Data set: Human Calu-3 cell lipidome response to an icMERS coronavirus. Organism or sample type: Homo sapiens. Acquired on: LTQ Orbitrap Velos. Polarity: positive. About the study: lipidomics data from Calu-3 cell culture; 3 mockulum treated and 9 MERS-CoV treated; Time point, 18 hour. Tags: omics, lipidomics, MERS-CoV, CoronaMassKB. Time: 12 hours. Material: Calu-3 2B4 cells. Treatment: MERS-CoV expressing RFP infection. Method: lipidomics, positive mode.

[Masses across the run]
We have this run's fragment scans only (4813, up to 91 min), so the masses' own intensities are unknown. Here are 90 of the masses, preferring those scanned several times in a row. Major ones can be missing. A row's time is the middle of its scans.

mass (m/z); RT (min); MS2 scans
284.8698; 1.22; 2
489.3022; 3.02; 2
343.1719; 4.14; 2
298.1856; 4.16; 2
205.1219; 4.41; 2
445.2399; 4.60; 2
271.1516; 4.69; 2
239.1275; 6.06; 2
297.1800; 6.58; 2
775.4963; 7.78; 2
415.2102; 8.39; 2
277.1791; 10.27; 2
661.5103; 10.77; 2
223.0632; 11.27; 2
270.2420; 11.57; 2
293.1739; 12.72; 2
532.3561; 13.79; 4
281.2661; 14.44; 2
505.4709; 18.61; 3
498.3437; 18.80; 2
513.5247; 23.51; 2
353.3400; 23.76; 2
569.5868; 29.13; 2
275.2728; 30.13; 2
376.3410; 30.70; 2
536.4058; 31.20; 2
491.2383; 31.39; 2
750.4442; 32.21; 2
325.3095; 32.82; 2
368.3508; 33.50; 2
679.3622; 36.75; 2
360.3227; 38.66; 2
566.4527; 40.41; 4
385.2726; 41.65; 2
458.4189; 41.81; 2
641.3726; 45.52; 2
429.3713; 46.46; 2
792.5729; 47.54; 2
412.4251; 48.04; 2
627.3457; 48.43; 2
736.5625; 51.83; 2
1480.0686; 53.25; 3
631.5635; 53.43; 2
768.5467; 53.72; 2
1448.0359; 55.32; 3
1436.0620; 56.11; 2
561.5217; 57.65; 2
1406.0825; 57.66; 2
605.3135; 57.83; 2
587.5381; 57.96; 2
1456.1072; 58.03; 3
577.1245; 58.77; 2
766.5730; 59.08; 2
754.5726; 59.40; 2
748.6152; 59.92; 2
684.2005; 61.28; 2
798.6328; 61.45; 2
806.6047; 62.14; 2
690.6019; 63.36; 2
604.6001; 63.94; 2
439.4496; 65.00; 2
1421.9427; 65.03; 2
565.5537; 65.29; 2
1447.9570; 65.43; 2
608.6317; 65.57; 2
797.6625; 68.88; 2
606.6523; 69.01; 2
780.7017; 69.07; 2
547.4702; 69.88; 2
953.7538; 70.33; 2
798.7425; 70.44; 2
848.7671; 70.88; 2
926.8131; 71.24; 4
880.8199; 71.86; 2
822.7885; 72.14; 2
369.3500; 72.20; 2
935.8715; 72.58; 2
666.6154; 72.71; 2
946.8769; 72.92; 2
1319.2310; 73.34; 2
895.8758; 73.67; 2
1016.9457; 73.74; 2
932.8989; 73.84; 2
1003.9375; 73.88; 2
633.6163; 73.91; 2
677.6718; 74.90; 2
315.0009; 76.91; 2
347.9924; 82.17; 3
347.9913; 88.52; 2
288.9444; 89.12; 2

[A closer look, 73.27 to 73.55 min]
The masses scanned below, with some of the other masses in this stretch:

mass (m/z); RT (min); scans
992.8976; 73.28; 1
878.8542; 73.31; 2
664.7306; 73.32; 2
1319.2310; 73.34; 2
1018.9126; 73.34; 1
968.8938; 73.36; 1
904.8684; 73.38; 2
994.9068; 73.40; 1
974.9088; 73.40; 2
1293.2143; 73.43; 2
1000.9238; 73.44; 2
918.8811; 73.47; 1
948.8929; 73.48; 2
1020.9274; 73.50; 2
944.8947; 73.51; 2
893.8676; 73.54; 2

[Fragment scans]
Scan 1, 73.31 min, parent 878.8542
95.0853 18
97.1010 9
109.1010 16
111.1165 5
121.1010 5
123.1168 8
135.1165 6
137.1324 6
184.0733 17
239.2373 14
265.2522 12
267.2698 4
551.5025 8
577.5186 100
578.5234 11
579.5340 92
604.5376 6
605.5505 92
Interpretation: Best ion formula, uncertain: C56H112NO5+. A better scan would help confirm this. Some main peaks are unassigned, so the spectrum may be mixed.

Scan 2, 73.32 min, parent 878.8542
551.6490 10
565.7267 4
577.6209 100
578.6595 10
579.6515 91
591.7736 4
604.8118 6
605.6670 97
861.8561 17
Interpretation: Best ion formula, uncertain: C56H112NO5+. A better scan would help confirm this.

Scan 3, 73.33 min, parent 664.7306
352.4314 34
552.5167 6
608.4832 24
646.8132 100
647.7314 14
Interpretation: Reads as inorganic or metal-containing ion. Confidence 0.80.

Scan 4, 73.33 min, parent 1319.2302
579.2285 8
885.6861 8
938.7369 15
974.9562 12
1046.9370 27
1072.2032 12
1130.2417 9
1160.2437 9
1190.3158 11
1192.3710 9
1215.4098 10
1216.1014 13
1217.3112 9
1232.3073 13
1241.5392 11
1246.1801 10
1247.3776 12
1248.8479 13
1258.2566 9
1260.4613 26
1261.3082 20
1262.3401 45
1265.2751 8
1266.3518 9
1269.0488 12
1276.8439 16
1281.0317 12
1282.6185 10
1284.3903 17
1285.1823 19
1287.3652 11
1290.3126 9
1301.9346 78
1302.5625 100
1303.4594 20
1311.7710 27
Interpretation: Best ion formula, uncertain: C90H160NO4+. This ion alone may not settle the call. Some main peaks are unassigned, so the spectrum may be mixed.

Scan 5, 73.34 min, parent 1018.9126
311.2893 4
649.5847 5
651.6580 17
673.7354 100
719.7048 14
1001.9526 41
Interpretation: Best ion formula, uncertain: C67H120NO5+. A better scan would help confirm this.

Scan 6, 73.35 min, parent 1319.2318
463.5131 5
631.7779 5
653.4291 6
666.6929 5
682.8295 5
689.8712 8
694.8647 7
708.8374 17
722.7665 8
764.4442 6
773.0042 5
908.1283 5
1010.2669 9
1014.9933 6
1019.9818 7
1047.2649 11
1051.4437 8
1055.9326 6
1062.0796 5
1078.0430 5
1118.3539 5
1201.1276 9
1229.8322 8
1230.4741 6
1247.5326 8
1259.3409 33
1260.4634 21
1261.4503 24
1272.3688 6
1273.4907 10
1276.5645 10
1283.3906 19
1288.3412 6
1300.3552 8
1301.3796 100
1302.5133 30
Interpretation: Best ion formula, uncertain: C90H160NO4+. This ion alone may not settle the call.

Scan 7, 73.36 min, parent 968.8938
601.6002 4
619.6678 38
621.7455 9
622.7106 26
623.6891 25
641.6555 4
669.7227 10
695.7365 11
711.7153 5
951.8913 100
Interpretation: Best ion formula, uncertain: C63H118NO5+. A better scan would help confirm this.

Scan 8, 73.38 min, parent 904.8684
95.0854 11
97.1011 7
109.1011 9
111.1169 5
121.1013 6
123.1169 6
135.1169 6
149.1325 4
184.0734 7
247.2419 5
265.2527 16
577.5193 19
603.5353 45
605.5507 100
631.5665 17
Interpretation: Best ion formula, uncertain: C58H114NO5+. A better scan would help confirm this. Confidence 0.71.
Annotated peaks: 605.5507: C39H73O4+; 577.5193: C37H69O4+; 265.2527: C18H33O+; 247.2419: C18H31+; 149.1325: C11H17+; 135.1169: C10H15+; 123.1169: C9H15+; 121.1013: C9H13+; 111.1169: C8H15+; 109.1011: C8H13+; 97.1011: C7H13+; 95.0854: C7H11+

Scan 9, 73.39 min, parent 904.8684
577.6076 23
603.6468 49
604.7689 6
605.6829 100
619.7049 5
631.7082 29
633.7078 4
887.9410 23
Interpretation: Best ion formula, uncertain: C58H114NO5+. A better scan would help confirm this. Confidence 0.71.
Annotated peaks: 603.6468: C42H83O+

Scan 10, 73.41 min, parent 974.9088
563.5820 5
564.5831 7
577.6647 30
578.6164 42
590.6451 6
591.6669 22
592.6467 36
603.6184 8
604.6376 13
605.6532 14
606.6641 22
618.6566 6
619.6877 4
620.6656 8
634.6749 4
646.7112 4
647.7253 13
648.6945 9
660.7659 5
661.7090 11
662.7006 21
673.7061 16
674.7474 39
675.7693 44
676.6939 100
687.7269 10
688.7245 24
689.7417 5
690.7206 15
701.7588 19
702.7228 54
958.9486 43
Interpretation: Best ion formula, uncertain: C62H120NO6+.

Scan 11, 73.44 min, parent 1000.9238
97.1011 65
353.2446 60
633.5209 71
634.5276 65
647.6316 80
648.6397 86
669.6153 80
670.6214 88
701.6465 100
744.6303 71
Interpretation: Best ion formula, uncertain: C64H122NO6+.
Annotated peaks: 744.6303: C47H84O6+•; 701.6465: C46H85O4+; 669.6153: C45H81O3+; 647.6316: C43H83O3+; 97.1011: C7H13+

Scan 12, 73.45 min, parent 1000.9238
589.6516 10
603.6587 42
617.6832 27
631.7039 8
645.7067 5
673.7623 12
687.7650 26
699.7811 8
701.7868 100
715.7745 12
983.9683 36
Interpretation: Best ion formula, uncertain: C64H122NO6+. Confidence 0.80. Likely class: Glycerolipids.
Annotated peaks: 701.7868: C50H101+; 673.7623: C48H97+

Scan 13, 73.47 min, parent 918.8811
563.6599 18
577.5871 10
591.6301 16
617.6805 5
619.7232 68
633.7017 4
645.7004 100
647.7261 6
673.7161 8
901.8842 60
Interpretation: Best ion formula, uncertain: C59H116NO5+. A better scan would help confirm this.

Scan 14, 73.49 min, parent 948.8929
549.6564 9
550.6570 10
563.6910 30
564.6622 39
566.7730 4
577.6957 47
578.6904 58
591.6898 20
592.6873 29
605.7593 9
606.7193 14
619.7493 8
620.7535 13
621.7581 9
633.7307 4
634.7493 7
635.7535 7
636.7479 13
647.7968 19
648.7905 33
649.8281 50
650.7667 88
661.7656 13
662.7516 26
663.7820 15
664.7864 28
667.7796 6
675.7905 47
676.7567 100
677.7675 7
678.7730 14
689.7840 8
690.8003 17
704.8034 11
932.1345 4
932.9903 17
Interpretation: Best ion formula, uncertain: C60H118NO6+.

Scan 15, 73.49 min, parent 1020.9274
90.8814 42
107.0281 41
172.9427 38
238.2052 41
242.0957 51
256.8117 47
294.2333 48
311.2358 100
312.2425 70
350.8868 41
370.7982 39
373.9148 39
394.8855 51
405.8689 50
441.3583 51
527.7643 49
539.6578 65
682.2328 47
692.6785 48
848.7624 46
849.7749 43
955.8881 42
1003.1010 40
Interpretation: Best ion formula, uncertain: C67H122NO5+. A better scan would help confirm this.

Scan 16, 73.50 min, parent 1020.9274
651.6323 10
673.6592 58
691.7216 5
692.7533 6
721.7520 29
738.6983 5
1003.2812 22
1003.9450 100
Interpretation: Best ion formula, uncertain: C67H122NO5+. A better scan would help confirm this.

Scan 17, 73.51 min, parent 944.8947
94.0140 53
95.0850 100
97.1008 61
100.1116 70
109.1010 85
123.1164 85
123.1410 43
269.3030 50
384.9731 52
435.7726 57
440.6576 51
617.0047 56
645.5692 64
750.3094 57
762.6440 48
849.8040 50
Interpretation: Best ion formula, uncertain: C61H118NO5+. A better scan would help confirm this. Confidence 0.72.
Annotated peaks: 849.8040: C58H105O3+; 645.5692: C41H75NO4+•; 123.1164: C9H15+; 109.1010: C8H13+; 97.1008: C7H13+; 95.0850: C7H11+

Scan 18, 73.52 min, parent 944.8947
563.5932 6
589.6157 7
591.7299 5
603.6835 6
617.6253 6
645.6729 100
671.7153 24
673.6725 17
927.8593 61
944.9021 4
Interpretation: Best ion formula, uncertain: C61H118NO5+. A better scan would help confirm this.

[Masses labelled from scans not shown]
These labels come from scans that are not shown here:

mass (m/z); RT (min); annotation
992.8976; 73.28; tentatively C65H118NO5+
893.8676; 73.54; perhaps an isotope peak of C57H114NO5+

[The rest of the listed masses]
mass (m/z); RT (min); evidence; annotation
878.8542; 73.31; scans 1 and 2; tentatively C56H112NO5+ (the spectrum may be mixed)
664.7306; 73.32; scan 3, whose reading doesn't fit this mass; unknown
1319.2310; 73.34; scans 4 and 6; tentatively C90H160NO4+ (the spectrum may be mixed)
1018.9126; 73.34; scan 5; tentatively C67H120NO5+
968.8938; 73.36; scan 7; tentatively C63H118NO5+
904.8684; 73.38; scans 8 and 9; tentatively C58H114NO5+
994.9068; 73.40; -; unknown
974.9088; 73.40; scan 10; tentatively C62H120NO6+
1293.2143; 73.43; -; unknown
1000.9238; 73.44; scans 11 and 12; tentatively C64H122NO6+
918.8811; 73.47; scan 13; tentatively C59H116NO5+
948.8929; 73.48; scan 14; tentatively C60H118NO6+
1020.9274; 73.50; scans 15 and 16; tentatively C67H122NO5+
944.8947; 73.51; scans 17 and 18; tentatively C61H118NO5+